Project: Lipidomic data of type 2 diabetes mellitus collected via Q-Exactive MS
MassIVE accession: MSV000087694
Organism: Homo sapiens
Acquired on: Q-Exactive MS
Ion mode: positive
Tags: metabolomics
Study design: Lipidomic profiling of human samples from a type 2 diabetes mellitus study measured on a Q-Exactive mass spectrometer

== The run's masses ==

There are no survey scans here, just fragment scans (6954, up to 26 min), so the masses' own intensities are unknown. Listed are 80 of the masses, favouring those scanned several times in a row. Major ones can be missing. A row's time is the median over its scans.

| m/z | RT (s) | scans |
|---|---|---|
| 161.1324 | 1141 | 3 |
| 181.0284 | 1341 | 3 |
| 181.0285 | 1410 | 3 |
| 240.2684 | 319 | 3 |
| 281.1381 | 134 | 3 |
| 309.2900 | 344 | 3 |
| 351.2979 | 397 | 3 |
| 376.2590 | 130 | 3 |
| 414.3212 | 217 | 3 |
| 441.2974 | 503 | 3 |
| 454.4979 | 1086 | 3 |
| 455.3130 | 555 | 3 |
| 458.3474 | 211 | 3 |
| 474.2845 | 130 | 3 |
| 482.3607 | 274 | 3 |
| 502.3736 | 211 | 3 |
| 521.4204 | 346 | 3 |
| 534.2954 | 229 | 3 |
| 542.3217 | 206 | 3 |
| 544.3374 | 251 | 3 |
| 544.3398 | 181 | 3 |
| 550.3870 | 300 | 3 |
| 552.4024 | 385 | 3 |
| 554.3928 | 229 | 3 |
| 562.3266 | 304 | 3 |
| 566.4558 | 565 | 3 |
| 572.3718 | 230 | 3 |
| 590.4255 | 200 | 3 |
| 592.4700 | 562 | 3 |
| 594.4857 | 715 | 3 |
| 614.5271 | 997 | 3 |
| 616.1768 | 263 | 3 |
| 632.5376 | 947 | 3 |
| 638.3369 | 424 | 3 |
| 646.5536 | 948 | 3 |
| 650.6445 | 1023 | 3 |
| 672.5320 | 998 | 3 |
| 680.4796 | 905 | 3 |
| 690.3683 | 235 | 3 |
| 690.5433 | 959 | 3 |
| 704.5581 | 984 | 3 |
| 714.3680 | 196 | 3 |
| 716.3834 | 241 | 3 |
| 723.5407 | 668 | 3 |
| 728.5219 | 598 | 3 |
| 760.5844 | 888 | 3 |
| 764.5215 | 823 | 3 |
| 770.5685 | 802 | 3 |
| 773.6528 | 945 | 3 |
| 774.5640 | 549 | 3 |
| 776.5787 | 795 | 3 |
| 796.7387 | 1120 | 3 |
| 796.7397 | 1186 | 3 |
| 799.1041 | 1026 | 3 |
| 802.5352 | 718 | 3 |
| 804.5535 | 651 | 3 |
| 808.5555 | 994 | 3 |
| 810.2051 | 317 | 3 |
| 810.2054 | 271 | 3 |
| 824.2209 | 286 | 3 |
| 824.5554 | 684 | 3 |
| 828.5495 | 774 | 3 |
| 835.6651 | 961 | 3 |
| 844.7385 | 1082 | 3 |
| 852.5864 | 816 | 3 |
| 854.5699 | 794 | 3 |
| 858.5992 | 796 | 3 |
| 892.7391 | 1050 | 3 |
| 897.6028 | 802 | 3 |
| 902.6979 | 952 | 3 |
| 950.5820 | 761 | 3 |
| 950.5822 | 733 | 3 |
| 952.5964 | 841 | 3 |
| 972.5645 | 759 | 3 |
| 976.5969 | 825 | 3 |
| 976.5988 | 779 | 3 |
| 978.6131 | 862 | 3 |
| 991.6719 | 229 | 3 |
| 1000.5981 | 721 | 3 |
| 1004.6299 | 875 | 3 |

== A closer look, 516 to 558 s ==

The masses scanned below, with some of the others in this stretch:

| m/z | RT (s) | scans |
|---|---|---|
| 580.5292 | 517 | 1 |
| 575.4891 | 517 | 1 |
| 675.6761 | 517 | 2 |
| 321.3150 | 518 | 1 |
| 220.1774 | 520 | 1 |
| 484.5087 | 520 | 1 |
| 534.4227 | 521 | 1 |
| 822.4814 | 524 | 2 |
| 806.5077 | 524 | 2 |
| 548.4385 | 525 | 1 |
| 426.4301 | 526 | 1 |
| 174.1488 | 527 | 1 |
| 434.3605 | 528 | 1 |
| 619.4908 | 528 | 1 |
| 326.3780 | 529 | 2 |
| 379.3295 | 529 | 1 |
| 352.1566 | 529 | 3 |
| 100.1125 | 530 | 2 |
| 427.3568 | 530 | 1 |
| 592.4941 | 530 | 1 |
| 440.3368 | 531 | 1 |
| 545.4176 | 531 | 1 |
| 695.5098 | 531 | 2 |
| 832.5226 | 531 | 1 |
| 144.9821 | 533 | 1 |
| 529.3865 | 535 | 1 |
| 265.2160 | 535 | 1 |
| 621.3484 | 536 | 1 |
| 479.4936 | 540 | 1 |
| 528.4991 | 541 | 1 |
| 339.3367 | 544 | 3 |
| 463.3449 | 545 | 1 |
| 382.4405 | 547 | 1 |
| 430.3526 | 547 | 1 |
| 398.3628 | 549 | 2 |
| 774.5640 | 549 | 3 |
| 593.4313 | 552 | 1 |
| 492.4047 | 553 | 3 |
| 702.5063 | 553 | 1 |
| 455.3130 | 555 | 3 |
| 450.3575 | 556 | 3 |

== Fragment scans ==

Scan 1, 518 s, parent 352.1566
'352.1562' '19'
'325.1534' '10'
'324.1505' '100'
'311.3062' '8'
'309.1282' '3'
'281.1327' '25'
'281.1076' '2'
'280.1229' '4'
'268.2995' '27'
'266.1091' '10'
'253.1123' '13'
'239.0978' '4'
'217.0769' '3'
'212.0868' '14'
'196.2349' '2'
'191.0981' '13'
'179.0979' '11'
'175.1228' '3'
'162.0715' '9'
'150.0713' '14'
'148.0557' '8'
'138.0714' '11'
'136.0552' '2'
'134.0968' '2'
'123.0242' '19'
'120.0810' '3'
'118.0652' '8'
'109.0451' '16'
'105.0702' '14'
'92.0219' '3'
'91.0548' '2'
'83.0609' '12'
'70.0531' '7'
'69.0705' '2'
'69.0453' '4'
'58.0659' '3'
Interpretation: By mass alone: 118.0652 C8H8N+, 105.0702 C8H9+, 83.0609 C4H7N2+.

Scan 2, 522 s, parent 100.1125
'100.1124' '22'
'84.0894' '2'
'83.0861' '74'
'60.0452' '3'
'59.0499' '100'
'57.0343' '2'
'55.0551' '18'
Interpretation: The ion is C6H14N+.

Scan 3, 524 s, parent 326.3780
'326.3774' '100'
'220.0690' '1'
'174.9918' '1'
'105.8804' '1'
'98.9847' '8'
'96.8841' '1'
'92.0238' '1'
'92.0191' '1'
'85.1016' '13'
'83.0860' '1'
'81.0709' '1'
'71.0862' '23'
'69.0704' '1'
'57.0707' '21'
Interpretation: The ion is C22H48N+. Confidence 0.99. Class: Organonitrogen compounds.
Assigned peaks:
326.3774 precursor
85.1016 C6H13+
83.0860 C6H11+
71.0862 C5H11+
69.0704 C5H9+
57.0707 C4H9+

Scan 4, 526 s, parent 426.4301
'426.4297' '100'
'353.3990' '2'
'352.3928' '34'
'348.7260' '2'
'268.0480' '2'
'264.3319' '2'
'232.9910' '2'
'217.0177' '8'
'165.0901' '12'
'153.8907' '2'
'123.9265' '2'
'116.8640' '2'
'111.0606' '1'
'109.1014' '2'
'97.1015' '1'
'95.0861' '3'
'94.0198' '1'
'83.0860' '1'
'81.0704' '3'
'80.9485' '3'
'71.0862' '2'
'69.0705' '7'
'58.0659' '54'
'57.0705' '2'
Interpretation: By mass alone: 81.0704 C6H9+, 69.0705 C5H9+.

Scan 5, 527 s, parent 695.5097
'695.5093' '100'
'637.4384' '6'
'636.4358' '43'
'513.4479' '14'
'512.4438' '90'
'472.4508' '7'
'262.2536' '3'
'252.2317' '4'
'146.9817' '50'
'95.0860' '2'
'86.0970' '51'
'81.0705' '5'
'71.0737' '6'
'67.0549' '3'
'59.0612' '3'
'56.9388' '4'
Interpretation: Likely formula C37H73N2O6P ([M+Na]+, ion C37H73N2NaO6P+). Confidence 1.00. Class: Sphingolipids.
Assigned peaks:
695.5093 precursor
512.4438 C32H59NNaO2+
472.4508 C30H59NNaO+
146.9817 C2H5NaO4P+
86.0970 C5H12N+
81.0705 C6H9+

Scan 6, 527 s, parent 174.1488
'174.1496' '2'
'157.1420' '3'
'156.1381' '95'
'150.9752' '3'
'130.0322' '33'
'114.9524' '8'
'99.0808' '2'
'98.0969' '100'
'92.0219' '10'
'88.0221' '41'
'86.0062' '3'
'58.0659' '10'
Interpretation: The ion is C9H20NO2+. Confidence 1.00.
Assigned peaks:
174.1496 precursor
156.1381 C9H18NO+ (loss of H2O)
98.0969 C6H12N+ (loss of C3H8O2)
58.0659 C3H8N+

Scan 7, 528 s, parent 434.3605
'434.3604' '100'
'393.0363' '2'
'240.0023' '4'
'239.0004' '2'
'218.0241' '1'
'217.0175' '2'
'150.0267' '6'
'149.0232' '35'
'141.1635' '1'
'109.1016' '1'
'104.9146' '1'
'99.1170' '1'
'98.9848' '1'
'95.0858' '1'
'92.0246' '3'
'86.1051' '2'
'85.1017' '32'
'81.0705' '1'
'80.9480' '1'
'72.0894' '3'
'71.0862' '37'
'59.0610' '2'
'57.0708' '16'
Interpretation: Likely formula C25H49NO3 ([M+Na]+, ion C25H49NNaO3+). Confidence 0.93. Class: Carboxylic acids and derivatives. This ion alone may not settle the call.
Assigned peaks:
434.3604 precursor
85.1017 C6H13+
71.0862 C5H11+
57.0708 C4H9+

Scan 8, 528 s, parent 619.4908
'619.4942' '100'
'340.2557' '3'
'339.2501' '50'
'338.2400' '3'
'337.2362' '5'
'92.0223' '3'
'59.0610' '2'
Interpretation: Ion formula probably C36H68NaO6+.

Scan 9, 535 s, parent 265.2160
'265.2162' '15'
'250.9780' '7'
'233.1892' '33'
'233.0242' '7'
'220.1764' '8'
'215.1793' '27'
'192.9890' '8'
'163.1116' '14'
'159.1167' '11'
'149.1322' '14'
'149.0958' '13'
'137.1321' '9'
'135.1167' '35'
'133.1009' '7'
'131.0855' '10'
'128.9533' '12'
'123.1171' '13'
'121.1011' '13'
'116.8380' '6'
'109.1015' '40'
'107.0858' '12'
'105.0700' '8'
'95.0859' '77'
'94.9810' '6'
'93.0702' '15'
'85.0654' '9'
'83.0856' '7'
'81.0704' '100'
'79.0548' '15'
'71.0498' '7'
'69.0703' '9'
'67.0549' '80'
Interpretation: The ion is C17H29O2+. Confidence 1.00. Class: Fatty Acyls.
Assigned peaks:
265.2162 precursor
215.1793 C16H23+
163.1116 C11H15O+
149.1322 C11H17+
149.0958 C10H13O+
137.1321 C10H17+
135.1167 C10H15+
133.1009 C10H13+
131.0855 C10H11+
123.1171 C9H15+
121.1011 C9H13+
109.1015 C8H13+
107.0858 C8H11+
105.0700 C8H9+
95.0859 C7H11+
93.0702 C7H9+
85.0654 C5H9O+
83.0856 C6H11+
81.0704 C6H9+
79.0548 C6H7+
71.0498 C4H7O+
69.0703 C5H9+
67.0549 C5H7+

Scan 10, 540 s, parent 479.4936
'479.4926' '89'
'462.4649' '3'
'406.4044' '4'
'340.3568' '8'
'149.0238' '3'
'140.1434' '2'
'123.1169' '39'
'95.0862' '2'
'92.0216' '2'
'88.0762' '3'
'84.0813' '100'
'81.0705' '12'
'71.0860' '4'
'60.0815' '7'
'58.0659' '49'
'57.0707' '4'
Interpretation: Likely formula C31H62N2O ([M+H]+, ion C31H63N2O+). Confidence 0.91.
Assigned peaks:
479.4926 precursor
406.4044 C27H52NO+ (loss of C4H11N)
123.1169 C9H15+
84.0813 C5H10N+
81.0705 C6H9+
60.0815 C3H10N+
58.0659 C3H8N+
57.0707 C4H9+
Chance of each structure for C31H62N2O [M+H]+:
CCCCCCCCCCCCCCCCCCCCCC(=O)NC1CC(C)(C)NC(C)(C)C1 (in silico), p=0.19
other, p=0.81

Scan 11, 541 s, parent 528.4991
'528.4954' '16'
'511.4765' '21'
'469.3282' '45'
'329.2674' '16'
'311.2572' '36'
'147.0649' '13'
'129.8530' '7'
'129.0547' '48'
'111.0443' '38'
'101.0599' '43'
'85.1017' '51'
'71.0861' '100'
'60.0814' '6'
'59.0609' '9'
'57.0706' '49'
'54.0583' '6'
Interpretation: Likely formula C32H62O4 ([M+NH4]+, ion C32H66NO4+). Confidence 0.98. Class: Fatty Acyls.
Assigned peaks:
528.4954 precursor
147.0649 C6H11O4+
129.0547 C6H9O3+
111.0443 C6H7O2+
101.0599 C5H9O2+
85.1017 C6H13+
71.0861 C5H11+
57.0706 C4H9+
Chance of each structure for C32H62O4 [M+NH4]+:
bis(11-methyldodecyl) hexanedioate, CC(C)CCCCCCCCCCOC(=O)CCCCC(=O)OCCCCCCCCCCC(C)C, p=0.23
ditridecyl hexanedioate, CCCCCCCCCCCCCOC(=O)CCCCC(=O)OCCCCCCCCCCCCC, p=0.06
bis(3-butylnonyl) hexanedioate, CCCCCCC(CCCC)CCOC(=O)CCCCC(=O)OCCC(CCCC)CCCCCC, p=0.05
other, p=0.66

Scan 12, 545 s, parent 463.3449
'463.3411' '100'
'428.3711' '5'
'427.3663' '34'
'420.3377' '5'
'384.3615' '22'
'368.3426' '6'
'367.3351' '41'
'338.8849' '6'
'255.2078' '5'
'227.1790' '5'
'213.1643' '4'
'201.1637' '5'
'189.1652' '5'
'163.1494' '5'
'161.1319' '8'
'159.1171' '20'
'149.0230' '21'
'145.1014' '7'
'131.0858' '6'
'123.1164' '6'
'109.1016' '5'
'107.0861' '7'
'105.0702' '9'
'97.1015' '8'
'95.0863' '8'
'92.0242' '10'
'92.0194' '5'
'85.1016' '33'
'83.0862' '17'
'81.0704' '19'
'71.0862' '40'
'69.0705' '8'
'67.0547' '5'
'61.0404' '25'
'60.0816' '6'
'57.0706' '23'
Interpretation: By mass alone: 159.1171 C12H15+, 145.1014 C11H13+, 131.0858 C10H11+, 109.1016 C8H13+, 107.0861 C8H11+, 105.0702 C8H9+, 97.1015 C7H13+, 95.0863 C7H11+, 92.0242 C4H2N3+, 85.1016 C6H13+, 83.0862 C6H11+, 81.0704 C6H9+, 71.0862 C5H11+, 69.0705 C5H9+, 67.0547 C5H7+.

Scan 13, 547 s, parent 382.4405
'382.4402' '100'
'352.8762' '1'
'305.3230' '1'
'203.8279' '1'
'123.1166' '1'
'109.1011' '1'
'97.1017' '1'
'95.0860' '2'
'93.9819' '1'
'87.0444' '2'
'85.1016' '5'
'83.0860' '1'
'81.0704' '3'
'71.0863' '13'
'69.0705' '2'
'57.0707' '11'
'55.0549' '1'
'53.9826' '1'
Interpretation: The ion is C26H56N+. Confidence 0.98. Class: Organonitrogen compounds.
Assigned peaks:
382.4402 precursor
97.1017 C7H13+
85.1016 C6H13+
83.0860 C6H11+
71.0863 C5H11+
69.0705 C5H9+
57.0707 C4H9+
55.0549 C4H7+

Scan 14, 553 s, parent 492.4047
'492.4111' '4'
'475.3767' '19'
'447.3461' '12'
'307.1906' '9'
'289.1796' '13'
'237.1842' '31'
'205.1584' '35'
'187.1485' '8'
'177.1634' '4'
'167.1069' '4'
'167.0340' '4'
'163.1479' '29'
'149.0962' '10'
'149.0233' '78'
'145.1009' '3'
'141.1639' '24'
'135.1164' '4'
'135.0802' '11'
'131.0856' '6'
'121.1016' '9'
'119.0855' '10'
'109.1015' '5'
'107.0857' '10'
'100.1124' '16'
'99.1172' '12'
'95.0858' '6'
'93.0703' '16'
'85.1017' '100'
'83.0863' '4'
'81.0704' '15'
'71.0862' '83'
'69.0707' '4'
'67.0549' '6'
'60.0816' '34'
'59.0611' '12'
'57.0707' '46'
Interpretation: The ion is C30H54NO4+. Confidence 0.91.
Assigned peaks:
492.4111 precursor
307.1906 C18H27O4+
205.1584 C14H21O+
187.1485 C14H19+
177.1634 C13H21+
167.0340 C8H7O4+
163.1479 C12H19+
149.0962 C10H13O+
149.0233 C8H5O3+
141.1639 C10H21+
135.1164 C10H15+
135.0802 C9H11O+
131.0856 C10H11+
121.1016 C9H13+
119.0855 C9H11+
109.1015 C8H13+
107.0857 C8H11+
99.1172 C7H15+
95.0858 C7H11+
93.0703 C7H9+
85.1017 C6H13+
81.0704 C6H9+
71.0862 C5H11+
67.0549 C5H7+
57.0707 C4H9+

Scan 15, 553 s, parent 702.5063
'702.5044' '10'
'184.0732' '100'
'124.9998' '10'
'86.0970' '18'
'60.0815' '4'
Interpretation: phosphatidylcholine; PC 30:2; C38H72NO8P; [M+H]+. Only the total of carbons and double bonds is known.
Assigned peaks:
702.5044 precursor
184.0732 C5H15NO4P+
124.9998 C2H6O4P+
86.0970 C5H12N+

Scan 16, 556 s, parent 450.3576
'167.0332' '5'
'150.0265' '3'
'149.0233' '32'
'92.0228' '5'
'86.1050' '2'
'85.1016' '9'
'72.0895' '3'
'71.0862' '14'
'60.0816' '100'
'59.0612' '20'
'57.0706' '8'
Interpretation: The ion is C27H48NO4+. This ion alone may not settle the call. Confidence 0.91.
Assigned peaks:
149.0233 C8H5O3+
85.1016 C6H13+
71.0862 C5H11+
57.0706 C4H9+

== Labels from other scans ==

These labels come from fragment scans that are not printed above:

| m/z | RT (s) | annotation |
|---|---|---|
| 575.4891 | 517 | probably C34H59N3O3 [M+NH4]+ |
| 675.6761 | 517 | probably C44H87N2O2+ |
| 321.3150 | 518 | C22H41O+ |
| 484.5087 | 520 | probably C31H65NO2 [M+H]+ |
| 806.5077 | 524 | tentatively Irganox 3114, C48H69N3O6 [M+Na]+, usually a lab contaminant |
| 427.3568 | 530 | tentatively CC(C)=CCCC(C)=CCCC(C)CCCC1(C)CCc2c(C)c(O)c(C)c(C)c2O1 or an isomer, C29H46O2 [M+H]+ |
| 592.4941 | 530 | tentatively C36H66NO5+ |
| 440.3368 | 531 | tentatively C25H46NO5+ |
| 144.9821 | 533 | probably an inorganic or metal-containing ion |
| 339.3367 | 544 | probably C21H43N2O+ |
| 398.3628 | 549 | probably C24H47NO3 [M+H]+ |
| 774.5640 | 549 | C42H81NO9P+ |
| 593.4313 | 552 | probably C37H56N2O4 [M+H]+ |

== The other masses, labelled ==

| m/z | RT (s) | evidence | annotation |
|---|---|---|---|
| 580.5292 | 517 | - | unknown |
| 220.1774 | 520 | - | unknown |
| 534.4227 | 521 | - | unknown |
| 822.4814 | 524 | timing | probably [M+K]+ of the molecule that gives 806.5077 (tentatively Irganox 3114), usually a lab contaminant |
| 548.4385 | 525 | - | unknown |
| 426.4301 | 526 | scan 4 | unknown |
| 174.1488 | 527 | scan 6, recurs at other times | C9H20NO2+ (perhaps background, or a peak's tail) |
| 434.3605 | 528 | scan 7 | probably C25H49NO3 [M+Na]+ |
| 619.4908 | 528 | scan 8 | tentatively C36H68NaO6+ |
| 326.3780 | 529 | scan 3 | C22H48N+ |
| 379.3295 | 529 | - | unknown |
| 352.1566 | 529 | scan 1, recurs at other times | unknown (perhaps background, or a peak's tail) |
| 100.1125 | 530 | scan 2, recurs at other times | probably C6H14N+ (perhaps background, or a peak's tail) |
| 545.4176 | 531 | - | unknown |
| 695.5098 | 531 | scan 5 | probably C37H73N2O6P [M+Na]+ |
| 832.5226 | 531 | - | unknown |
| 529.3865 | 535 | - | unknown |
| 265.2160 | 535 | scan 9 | C17H29O2+ |
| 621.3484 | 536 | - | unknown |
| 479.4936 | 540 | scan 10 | probably C31H62N2O [M+H]+ |
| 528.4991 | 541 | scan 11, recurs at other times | probably C32H62O4 [M+NH4]+ (perhaps background, or a peak's tail) |
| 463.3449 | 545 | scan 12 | unknown |
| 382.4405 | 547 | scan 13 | C26H56N+ |
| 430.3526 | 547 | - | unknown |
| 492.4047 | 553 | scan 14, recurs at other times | C30H54NO4+ (perhaps background, or a peak's tail) |
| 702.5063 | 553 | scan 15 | PC 30:2, C38H72NO8P [M+H]+ |
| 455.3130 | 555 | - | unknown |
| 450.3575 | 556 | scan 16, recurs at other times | probably C27H48NO4+ (perhaps background, or a peak's tail) |

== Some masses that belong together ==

- At 524 s, 2 masses probably come from one molecule, tentatively Irganox 3114 (C48H69N3O6), usually a lab contaminant: 806.5077 [M+Na]+ and 822.4814 [M+K]+.